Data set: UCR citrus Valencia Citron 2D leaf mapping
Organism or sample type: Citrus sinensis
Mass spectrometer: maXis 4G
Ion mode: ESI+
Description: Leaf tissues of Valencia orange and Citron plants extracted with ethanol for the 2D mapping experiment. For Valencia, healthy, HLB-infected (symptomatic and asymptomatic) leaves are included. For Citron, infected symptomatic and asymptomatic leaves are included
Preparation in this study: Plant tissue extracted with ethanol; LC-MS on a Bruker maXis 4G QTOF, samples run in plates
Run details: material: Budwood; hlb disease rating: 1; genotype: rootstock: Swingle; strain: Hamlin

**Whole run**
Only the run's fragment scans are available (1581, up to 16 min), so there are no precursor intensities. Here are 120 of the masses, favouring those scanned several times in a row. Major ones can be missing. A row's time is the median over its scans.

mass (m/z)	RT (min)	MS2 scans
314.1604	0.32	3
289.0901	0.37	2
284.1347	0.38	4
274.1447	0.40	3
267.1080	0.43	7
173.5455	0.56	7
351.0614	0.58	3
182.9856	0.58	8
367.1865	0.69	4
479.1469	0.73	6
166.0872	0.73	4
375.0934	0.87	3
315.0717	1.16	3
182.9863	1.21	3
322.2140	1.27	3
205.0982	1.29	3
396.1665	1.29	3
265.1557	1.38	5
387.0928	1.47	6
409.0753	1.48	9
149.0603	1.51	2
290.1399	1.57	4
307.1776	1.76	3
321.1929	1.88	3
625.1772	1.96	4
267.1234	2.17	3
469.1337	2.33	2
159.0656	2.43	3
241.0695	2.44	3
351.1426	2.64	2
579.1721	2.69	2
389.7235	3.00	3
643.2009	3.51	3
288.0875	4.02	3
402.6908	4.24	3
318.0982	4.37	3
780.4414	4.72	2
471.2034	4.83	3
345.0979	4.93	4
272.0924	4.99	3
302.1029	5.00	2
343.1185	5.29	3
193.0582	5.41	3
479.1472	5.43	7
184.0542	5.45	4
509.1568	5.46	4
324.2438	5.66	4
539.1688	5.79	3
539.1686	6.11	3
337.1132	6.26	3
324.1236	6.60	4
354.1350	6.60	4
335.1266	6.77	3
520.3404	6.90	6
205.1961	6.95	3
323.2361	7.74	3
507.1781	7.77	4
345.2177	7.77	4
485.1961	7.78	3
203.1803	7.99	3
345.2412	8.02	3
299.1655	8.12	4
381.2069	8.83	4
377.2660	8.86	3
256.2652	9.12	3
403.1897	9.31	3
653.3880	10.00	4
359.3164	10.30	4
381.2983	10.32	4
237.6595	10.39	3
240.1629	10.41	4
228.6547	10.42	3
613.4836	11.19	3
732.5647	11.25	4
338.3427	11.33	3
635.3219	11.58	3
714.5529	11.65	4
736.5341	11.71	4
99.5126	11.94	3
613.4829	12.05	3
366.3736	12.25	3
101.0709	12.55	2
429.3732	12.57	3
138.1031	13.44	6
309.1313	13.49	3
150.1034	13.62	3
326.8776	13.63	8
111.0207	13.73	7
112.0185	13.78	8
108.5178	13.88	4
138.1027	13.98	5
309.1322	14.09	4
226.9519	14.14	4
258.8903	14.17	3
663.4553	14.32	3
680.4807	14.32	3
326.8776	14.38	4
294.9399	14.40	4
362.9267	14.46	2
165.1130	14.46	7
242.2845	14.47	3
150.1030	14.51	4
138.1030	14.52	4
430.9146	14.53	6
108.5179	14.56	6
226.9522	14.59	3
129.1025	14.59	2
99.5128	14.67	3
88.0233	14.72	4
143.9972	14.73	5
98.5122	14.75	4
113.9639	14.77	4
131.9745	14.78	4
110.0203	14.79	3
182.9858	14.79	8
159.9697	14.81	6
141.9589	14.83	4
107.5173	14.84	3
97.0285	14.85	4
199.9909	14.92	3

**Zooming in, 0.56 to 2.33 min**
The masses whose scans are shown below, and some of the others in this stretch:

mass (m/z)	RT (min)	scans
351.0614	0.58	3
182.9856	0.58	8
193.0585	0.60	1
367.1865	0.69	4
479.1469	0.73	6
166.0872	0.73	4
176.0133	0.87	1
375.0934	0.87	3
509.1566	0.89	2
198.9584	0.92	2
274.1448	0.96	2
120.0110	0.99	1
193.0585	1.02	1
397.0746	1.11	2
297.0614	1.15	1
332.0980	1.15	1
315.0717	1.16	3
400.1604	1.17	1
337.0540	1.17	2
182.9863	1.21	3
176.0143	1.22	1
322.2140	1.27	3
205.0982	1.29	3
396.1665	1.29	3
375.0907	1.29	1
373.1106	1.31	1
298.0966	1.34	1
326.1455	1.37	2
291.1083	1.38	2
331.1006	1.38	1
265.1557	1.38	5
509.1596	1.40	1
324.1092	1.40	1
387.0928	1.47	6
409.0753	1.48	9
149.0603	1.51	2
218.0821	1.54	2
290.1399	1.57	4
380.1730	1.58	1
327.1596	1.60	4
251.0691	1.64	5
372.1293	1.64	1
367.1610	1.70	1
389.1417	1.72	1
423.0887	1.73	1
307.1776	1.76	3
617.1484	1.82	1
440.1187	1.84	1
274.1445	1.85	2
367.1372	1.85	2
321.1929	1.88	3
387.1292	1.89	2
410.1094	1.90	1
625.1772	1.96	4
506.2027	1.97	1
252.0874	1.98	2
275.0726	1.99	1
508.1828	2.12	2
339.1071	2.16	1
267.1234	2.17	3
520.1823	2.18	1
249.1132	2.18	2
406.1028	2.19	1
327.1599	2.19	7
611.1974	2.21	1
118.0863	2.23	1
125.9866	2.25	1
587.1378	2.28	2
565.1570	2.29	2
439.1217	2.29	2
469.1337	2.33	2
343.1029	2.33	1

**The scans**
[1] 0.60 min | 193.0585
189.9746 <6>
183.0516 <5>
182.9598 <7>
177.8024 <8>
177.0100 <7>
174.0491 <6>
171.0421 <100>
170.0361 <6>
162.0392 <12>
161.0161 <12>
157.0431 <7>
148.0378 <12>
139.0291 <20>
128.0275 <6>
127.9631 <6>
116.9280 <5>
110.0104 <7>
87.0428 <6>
Mass differences fit CH3NO to 148.0378. Low-mass fragments fit 87.0428 C4H7O2+.

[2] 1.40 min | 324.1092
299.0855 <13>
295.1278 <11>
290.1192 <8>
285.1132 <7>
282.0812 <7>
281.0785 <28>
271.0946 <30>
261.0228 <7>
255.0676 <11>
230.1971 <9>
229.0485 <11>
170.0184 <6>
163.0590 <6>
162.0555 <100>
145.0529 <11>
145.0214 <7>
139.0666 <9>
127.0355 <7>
Tentative composition C15H18NO7+. This scan alone may not settle the call.
Peak assignments: 162.0555 C9H8NO2+ | 229.0485 C13H9O4+

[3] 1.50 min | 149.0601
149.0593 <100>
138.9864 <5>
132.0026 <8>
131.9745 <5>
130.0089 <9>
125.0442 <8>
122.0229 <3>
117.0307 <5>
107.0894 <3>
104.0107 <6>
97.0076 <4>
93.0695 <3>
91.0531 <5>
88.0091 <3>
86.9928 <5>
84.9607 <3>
Tentative composition C9H9O2+. This scan alone may not settle the call.

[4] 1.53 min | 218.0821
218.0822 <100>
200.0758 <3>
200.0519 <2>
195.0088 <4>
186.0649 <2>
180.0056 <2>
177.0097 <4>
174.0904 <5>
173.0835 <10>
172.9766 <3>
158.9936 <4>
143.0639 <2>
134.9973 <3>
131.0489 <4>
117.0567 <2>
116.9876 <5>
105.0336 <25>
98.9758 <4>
C12H12NO3+; most likely C12H11NO3 as [M+H]+. No structure assigned.
Peak assignments: 105.0336 C7H5O+ | 131.0489 C9H7O+ (C3H5NO2 lost) | 174.0904 C11H12NO+ (CO2 lost) | 218.0822 C12H12NO3+ precursor

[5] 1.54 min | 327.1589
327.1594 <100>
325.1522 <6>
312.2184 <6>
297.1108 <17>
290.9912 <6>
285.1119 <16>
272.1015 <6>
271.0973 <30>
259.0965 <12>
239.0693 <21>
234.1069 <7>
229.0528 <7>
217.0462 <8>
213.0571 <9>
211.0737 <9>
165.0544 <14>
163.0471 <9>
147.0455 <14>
C20H23O4+; most likely C20H22O4 as [M+H]+. No structure assigned.
Peak assignments: 165.0544 C9H9O3+ | 211.0737 C14H11O2+ | 239.0693 C15H11O3+ (C5H12O lost) | 259.0965 C15H15O4+ (C5H8 lost) | 271.0973 C16H15O4+ (C4H8 lost) | 285.1119 C17H17O4+ (C3H6 lost) | 297.1108 C18H17O4+ (C2H6 lost)
Structure candidates for C20H22O4 [M+H]+, most likely first: Dentatin, C=CC(C)(C)c1c2c(c(OC)c3ccc(=O)oc13)C=CC(C)(C)O2 0.32 | Pulverochromenol, CC(C)=CCc1c2c(cc3c(=O)cc(CO)oc13)C=CC(C)(C)O2 0.09 | none of these 0.59

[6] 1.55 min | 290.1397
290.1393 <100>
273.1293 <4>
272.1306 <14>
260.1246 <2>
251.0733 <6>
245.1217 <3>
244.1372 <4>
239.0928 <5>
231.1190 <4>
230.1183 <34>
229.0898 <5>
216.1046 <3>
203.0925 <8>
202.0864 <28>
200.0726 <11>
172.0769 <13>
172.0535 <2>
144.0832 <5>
Ion formula C16H20NO4+; adduct and structure open. This scan alone may not settle the call.
Peak assignments: 172.0769 C11H10NO+ | 202.0864 C12H12NO2+ (C4H8O2 lost) | 230.1183 C14H16NO2+ (C2H4O2 lost) | 290.1393 C16H20NO4+ precursor

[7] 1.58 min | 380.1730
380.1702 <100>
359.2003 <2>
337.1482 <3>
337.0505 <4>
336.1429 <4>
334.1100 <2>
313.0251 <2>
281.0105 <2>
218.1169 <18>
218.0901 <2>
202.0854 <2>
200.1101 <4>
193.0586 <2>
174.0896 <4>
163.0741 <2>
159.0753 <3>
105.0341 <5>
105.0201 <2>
Tentative composition C19H26NO7+. This scan alone may not settle the call.
Peak assignments: 105.0341 C7H5O+ | 163.0741 C10H11O2+ | 174.0896 C11H12NO+ | 202.0854 C12H12NO2+ | 218.1169 C13H16NO2+ | 336.1429 C17H22NO6+ (C2H4O lost) | 380.1702 C19H26NO7+ precursor

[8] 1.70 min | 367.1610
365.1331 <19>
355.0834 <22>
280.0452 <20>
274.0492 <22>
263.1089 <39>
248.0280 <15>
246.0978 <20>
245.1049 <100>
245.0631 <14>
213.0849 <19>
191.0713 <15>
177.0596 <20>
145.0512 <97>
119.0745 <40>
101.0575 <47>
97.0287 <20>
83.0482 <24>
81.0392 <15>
Tentative composition C15H27O10+. This scan alone may not settle the call. Much of the strong signal is not assigned to this ion.

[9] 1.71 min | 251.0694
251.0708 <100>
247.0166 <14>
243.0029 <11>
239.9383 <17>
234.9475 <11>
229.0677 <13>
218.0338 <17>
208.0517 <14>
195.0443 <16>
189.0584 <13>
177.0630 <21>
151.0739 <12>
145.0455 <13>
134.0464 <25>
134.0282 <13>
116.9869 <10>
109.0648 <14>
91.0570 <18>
Formula candidates: C8H15N2O5S+ 0.10.

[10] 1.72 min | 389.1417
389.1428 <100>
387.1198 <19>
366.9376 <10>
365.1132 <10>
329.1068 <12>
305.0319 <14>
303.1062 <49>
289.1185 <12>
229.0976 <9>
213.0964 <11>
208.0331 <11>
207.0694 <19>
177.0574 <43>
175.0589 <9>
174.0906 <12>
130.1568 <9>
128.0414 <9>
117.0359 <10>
Tentative composition C15H26NaO10+. This scan alone may not settle the call.

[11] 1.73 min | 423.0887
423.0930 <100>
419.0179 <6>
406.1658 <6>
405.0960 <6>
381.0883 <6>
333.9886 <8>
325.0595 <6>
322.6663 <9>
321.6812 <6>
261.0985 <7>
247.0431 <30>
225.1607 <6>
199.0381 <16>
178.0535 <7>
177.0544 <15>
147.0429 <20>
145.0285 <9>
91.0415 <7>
Tentative composition C17H20NaO11+.

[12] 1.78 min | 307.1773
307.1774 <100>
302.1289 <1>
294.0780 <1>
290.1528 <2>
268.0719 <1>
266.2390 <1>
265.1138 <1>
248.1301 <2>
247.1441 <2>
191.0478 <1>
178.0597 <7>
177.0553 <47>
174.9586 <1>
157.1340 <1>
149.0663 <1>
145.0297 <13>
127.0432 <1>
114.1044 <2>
Likely Feruloyl agmatine, COc1cc(C=CC(=O)NCCCCNC(=N)N)ccc1O (C15H22N4O3, [M+H]+).
Peak assignments: 145.0297 C9H5O2+ | 177.0553 C10H9O3+ feruloyl acylium | 307.1774 C15H23N4O3+ precursor
Structure candidates for C15H22N4O3 [M+H]+, most likely first: Feruloyl agmatine, COc1cc(C=CC(=O)NCCCCNC(=N)N)ccc1O 0.81 | none of these 0.19

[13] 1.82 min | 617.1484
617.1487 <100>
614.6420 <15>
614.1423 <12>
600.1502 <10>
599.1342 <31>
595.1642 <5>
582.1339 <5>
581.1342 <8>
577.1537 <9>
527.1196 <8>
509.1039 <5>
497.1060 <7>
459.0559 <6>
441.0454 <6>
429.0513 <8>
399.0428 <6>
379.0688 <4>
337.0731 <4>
Tentative composition C27H30NaO15+.
Peak assignments: 399.0428 C12H15O15+ | 441.0454 C19H14NaO11+ | 599.1342 C27H28NaO14+ (H2O lost) | 617.1487 C27H30NaO15+ precursor
Structure candidates for C27H30O15 [M+Na]+, most likely first: Vicenin 2, O=c1cc(-c2ccc(O)cc2)oc2c(C3OC(CO)C(O)C(O)C3O)c(O)c(C3OC(CO)C(O)C(O)C3O)c(O)c12 0.34 | none of these 0.66

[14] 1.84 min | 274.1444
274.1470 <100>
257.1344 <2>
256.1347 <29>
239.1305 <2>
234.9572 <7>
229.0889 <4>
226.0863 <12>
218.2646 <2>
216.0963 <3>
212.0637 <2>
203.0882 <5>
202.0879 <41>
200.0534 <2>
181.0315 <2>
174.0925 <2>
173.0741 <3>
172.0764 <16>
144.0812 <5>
Formula candidates: C16H20NO3+ 0.95. Top candidate: [M+H]+ of C16H19NO3. Assuming C16H20NO3+: assigned product ions: 256.1347 C16H18NO2+, 226.0863 C14H12NO2+, 202.0879 C12H12NO2+, 174.0925 C11H12NO+, 172.0764 C11H10NO+, 144.0812 C10H10N+. Mass differences fit H2O to 256.1347.

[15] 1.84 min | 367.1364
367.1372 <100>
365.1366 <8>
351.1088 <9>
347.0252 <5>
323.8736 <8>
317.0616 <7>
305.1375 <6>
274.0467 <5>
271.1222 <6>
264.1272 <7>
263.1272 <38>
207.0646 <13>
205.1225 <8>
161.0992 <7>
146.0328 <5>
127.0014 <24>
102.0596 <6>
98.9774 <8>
Tentative composition C16H24NaO8+. This scan alone may not settle the call.

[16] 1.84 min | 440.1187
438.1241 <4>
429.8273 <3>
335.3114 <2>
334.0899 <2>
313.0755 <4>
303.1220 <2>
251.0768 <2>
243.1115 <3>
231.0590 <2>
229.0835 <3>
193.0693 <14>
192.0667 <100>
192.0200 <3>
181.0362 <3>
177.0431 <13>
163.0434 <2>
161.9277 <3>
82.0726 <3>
C19H22NO11+; most likely C19H21NO11 as [M+H]+. No structure assigned.
Peak assignments: 192.0667 C10H10NO3+ | 313.0755 C10H17O11+

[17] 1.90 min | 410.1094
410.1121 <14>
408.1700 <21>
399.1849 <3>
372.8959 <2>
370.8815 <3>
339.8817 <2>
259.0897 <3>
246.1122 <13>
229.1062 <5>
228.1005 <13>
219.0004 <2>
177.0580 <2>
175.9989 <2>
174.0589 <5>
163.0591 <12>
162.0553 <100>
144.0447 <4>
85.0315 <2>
C18H20NO10+; most likely C18H19NO10 as [M+H]+. No structure assigned.
Peak assignments: 144.0447 C9H6NO+ | 162.0553 C9H8NO2+ | 228.1005 C14H14NO2+ | 246.1122 C14H16NO3+ | 410.1121 C18H20NO10+ precursor
Structure candidates for C18H19NO10 [M+H]+, most likely first: O=C(O)CC(=O)OCC1OC(Oc2cccc3ccc(O)nc23)C(O)C(O)C1O (in silico) 0.12 | none of these 0.88

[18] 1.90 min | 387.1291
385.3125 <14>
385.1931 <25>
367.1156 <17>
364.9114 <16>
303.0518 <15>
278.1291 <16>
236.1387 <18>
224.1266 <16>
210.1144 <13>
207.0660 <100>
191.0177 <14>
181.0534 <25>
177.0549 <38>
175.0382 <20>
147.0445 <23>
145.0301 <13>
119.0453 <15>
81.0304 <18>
Tentative composition C17H23O10+. This scan alone may not settle the call.

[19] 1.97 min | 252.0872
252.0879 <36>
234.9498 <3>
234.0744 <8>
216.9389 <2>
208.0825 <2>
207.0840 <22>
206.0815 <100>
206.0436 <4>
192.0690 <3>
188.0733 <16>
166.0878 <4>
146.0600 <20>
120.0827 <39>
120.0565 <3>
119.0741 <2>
Tentatively n-carboxyacetyl-d-phenylalanine, O=C(O)CC(=O)NC(Cc1ccccc1)C(=O)O (C12H13NO5, [M+H]+). This scan alone may not settle the call.
Peak assignments: 146.0600 C9H8NO+ | 206.0436 C10H8NO4+ (C2H6O lost) | 206.0815 C11H12NO3+ (CH2O2 lost) | 234.0744 C12H12NO4+ (H2O lost) | 252.0879 C12H14NO5+ precursor
Structure candidates for C12H13NO5 [M+H]+, most likely first: n-carboxyacetyl-d-phenylalanine, O=C(O)CC(=O)NC(Cc1ccccc1)C(=O)O 0.51 | none of these 0.49

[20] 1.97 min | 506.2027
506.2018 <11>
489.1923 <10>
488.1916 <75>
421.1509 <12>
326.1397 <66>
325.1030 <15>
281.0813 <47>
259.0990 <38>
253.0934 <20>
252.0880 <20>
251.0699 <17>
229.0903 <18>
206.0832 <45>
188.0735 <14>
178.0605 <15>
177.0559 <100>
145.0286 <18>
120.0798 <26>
C25H32NO10+; most likely C25H31NO10 as [M+H]+. No structure assigned.
Peak assignments: 120.0798 C8H10N+ | 145.0286 C9H5O2+ | 177.0559 C10H9O3+ | 229.0903 C7H17O8+ | 251.0699 C16H11O3+ | 252.0880 C12H14NO5+ | 253.0934 C9H17O8+ | 281.0813 C17H13O4+ | 326.1397 C19H20NO4+ | 421.1509 C21H25O9+ (C4H7NO lost) | 488.1916 C25H30NO9+ (H2O lost) | 506.2018 C25H32NO10+ precursor

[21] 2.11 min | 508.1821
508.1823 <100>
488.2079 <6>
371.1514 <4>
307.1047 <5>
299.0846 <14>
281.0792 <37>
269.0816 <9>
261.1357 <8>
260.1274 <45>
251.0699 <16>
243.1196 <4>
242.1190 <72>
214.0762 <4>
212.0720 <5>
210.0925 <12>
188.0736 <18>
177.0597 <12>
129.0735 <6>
C24H30NO11+; most likely C24H29NO11 as [M+H]+. No structure assigned. This scan alone may not settle the call.
Peak assignments: 210.0925 C14H12NO+ | 212.0720 C13H10NO2+ | 242.1190 C15H16NO2+ | 251.0699 C16H11O3+ | 260.1274 C15H18NO3+ | 269.0816 C16H13O4+ | 281.0792 C17H13O4+ | 508.1823 C24H30NO11+ precursor

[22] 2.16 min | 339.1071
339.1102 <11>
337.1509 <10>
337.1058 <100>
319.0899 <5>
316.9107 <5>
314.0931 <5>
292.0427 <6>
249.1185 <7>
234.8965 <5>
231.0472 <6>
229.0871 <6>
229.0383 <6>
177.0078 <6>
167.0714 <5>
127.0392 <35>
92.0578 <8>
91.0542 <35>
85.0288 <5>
Ion formula C16H19O8+; adduct and structure open. This scan alone may not settle the call. Much of the strong signal is not assigned to this ion.

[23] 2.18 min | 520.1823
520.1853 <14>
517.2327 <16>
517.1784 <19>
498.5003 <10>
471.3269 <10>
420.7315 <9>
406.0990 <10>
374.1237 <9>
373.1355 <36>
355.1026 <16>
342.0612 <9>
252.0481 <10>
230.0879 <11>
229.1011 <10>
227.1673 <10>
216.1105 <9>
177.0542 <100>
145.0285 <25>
C25H30NO11+; most likely C25H29NO11 as [M+H]+. No structure assigned. Class: Carboxylic acids and derivatives. This scan alone may not settle the call.
Peak assignments: 145.0285 C9H5O2+ | 177.0542 C10H9O3+ | 229.1011 C18H13+ | 230.0879 C6H16NO8+ | 252.0481 C11H10NO6+ | 342.0612 C17H12NO7+ | 355.1026 C16H19O9+ | 374.1237 C19H20NO7+ | 520.1853 C25H30NO11+ precursor
Structure candidates for C25H29NO11 [M+H]+, most likely first: COc1cc(C(O)C(CO)Oc2ccc(C=CC(=O)NC(CCC(=O)O)C(=O)O)cc2OC)ccc1O (in silico) 0.19 | none of these 0.81

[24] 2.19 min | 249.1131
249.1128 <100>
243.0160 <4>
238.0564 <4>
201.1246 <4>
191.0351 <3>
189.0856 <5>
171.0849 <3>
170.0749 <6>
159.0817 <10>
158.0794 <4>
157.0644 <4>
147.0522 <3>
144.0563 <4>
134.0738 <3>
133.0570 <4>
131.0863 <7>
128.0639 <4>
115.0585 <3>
Tentative composition C14H17O4+.

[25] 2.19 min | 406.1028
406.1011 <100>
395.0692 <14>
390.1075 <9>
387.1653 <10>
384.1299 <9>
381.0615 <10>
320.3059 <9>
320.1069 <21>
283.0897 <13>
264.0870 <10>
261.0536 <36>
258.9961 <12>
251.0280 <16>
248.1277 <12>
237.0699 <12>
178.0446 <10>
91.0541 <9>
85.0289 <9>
Low-mass fragments fit 91.0541 C7H7+, 85.0289 C4H5O2+. Commonly read as 91.0541 (benzyl or tropylium), though other structures fit.

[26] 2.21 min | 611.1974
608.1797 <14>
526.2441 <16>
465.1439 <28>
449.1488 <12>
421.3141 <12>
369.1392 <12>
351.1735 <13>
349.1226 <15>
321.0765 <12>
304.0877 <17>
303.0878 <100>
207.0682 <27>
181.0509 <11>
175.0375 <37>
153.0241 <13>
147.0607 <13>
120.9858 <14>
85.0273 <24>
[M+H]+ of C28H34O15; probably Hesperidin, COc1ccc(C2CC(=O)c3c(O)cc(OC4OC(COC5OC(C)C(O)C(O)C5O)C(O)C(O)C4O)cc3O2)cc1O or a near isomer. This scan alone may not settle the call.
Peak assignments: 85.0273 C4H5O2+ | 175.0375 C10H7O3+ | 181.0509 C9H9O4+ | 303.0878 C16H15O6+ | 321.0765 C19H13O5+ | 351.1735 C26H23O+ | 369.1392 C14H25O11+
Structure candidates for C28H34O15 [M+H]+, most likely first: Hesperidin, COc1ccc(C2CC(=O)c3c(O)cc(OC4OC(COC5OC(C)C(O)C(O)C5O)C(O)C(O)C4O)cc3O2)cc1O 0.43 | Neohesperidin, COc1ccc(C2CC(=O)c3c(O)cc(OC4OC(CO)C(O)C(O)C4OC4OC(C)C(O)C(O)C4O)cc3O2)cc1O 0.06 | COc1cc(O)cc(C2CC(=O)c3c(O)cc(OC4OC(CO)C(O)C(O)C4OC4OC(C)C(O)C(O)C4O)cc3O2)c1 0.06 | COc1cc(C2Oc3cc(O)cc(O)c3C=C2OC2OC(COC3OC(C)C(O)C(O)C3O)C(O)C(O)C2O)ccc1O 0.03 | Clematin, COc1cc(C2CC(=O)c3c(O)cc(OC4OC(COC5OC(C)C(O)C(O)C5O)C(O)C(O)C4O)cc3O2)ccc1O 0.03 | none of these 0.39

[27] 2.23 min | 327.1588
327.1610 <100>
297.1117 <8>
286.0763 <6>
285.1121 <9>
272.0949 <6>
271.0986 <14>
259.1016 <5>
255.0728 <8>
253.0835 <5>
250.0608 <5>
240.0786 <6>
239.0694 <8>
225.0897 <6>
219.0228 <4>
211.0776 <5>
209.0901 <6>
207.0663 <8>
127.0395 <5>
Tentative composition C20H23O4+.

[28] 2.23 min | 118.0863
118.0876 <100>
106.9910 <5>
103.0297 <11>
Ion formula C5H12NO2+; adduct and structure open. This scan alone may not settle the call.

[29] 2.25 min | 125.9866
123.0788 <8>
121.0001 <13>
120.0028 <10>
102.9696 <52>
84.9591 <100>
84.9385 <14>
Reads as calcium adduct ion (CaC3H4NO2+). This scan alone may not settle the call.

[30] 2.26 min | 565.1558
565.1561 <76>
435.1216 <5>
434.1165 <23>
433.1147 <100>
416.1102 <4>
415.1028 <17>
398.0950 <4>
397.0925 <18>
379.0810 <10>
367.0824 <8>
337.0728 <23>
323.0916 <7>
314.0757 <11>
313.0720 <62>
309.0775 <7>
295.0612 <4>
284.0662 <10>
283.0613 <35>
C26H29O14+; most likely C26H28O14 as [M+H]+. No structure assigned. Class: Flavonoids.
Peak assignments: 283.0613 C16H11O5+ | 295.0612 C17H11O5+ | 309.0775 C18H13O5+ | 313.0720 C17H13O6+ | 323.0916 C19H15O5+ | 337.0728 C19H13O6+ | 367.0824 C20H15O7+ | 397.0925 C21H17O8+ | 415.1028 C21H19O9+ | 433.1147 C21H21O10+ | 565.1561 C26H29O14+ precursor
Structure candidates for C26H28O14 [M+H]+, most likely first: Isovitexin 2''-O-arabinoside, O=c1cc(-c2ccc(O)cc2)oc2cc(O)c(C3OC(CO)C(O)C(O)C3OC3OCC(O)C(O)C3O)c(O)c12 0.10 | O=c1cc(-c2ccc(O)cc2)oc2c(C3OC(CO)C(O)C(O)C3OC3OCC(O)C(O)C3O)c(O)cc(O)c12 0.06 | O=c1cc(-c2ccc(O)cc2)oc2c(C3OC(CO)C(O)C(O)C3OC3OC(CO)C(O)C3O)c(O)cc(O)c12 0.04 | none of these 0.80

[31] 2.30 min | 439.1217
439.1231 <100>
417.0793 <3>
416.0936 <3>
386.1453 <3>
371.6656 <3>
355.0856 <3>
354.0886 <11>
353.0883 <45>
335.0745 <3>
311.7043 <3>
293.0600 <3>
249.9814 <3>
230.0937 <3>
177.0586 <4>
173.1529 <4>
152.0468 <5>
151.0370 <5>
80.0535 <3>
C18H24NaO11+; most likely C18H24O11 as [M+Na]+. No structure assigned. Class: Tannins. This scan alone may not settle the call.
Peak assignments: 151.0370 C6H8NaO3+ | 173.1529 C10H21O2+ | 353.0883 C16H17O9+ | 439.1231 C18H24NaO11+ precursor
Structure candidates for C18H24O11 [M+Na]+, most likely first: COc1cc(C(=O)OCC2OC(OC(C)(C)C(=O)O)C(O)C(O)C2O)ccc1O (in silico) 0.17 | none of these 0.83

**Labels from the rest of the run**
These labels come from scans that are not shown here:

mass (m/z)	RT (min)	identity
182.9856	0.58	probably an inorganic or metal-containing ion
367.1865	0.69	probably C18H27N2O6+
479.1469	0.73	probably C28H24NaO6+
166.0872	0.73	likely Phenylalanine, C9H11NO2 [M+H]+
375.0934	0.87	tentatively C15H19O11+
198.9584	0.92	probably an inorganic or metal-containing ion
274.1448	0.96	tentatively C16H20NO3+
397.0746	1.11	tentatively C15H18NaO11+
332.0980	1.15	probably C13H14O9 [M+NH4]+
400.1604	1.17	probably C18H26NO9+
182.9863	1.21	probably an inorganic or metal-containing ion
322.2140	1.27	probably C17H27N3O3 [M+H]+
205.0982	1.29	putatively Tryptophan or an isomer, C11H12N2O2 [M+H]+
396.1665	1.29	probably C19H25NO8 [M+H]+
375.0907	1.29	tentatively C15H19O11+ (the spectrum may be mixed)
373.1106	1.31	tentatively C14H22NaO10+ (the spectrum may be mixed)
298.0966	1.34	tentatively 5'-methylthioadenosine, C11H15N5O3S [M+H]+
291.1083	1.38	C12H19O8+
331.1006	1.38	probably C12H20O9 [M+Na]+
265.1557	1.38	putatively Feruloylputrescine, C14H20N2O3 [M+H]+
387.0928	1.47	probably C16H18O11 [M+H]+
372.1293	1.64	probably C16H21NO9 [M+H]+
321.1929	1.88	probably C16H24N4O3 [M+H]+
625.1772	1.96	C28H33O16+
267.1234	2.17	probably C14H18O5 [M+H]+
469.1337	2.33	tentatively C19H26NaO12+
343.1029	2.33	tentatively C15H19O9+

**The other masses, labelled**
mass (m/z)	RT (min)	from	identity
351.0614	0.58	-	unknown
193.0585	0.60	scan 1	unknown
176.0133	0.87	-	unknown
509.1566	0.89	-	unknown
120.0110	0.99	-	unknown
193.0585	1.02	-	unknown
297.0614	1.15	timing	probably [M+H-H2O]+ of the molecule that gives 332.0980 (C13H14O9)
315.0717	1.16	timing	probably [M+H]+ of the molecule that gives 332.0980 (C13H14O9)
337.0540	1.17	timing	probably [M+Na]+ of the molecule that gives 332.0980 (C13H14O9)
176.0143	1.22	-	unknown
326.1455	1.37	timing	probably [M+NH4]+ of the molecule that gives 331.1006 (C12H20O9)
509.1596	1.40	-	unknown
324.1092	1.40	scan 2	tentatively C15H18NO7+
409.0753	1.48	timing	probably [M+Na]+ of the molecule that gives 387.0928 (C16H18O11)
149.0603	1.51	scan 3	tentatively C9H9O2+
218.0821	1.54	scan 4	probably C12H11NO3 [M+H]+
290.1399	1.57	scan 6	probably C16H20NO4+
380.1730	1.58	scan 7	tentatively C19H26NO7+
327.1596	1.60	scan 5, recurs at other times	probably C20H22O4 [M+H]+ (perhaps background, or a peak's tail)
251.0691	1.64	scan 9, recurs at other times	unknown (perhaps background, or a peak's tail)
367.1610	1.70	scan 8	tentatively C15H27O10+ (the spectrum may be mixed)
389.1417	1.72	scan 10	tentatively C15H26NaO10+
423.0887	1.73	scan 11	tentatively C17H20NaO11+
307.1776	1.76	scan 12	likely Feruloyl agmatine, C15H22N4O3 [M+H]+
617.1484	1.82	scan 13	tentatively C27H30NaO15+
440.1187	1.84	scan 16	probably C19H21NO11 [M+H]+
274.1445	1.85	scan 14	unknown
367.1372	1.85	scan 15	tentatively C16H24NaO8+
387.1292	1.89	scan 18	tentatively C17H23O10+
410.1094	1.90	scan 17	probably C18H19NO10 [M+H]+
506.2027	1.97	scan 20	probably C25H31NO10 [M+H]+
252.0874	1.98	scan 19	tentatively n-carboxyacetyl-d-phenylalanine, C12H13NO5 [M+H]+
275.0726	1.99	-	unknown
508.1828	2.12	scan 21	probably C24H29NO11 [M+H]+
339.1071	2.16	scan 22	probably C16H19O8+ (the spectrum may be mixed)
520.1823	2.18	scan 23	probably C25H29NO11 [M+H]+
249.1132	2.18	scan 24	tentatively C14H17O4+
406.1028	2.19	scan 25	unknown
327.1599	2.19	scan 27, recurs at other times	tentatively C20H23O4+ (perhaps background, or a peak's tail)
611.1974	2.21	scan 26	likely Hesperidin or an isomer, C28H34O15 [M+H]+
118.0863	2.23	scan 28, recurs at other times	probably C5H12NO2+ (perhaps background, or a peak's tail)
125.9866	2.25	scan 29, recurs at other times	probably a calcium adduct ion (perhaps background, or a peak's tail)
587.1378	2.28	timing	probably [M+Na]+ of the molecule that gives 565.1570 (C26H28O14)
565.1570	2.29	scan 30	probably C26H28O14 [M+H]+
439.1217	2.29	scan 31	probably C18H24O11 [M+Na]+

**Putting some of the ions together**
- At 1.15 min, 4 masses probably come from one molecule, C13H14O9: 332.0980 [M+NH4]+, 315.0717 [M+H]+, 337.0540 [M+Na]+ and 297.0614 [M+H-H2O]+.
- At 1.38 min, 2 masses probably come from one molecule, C12H20O9: 331.1006 [M+Na]+ and 326.1455 [M+NH4]+.
- At 1.47 min, 2 masses probably come from one molecule, C16H18O11: 387.0928 [M+H]+ and 409.0753 [M+Na]+.
- At 2.29 min, 2 masses probably come from one molecule, C26H28O14: 565.1570 [M+H]+ and 587.1378 [M+Na]+.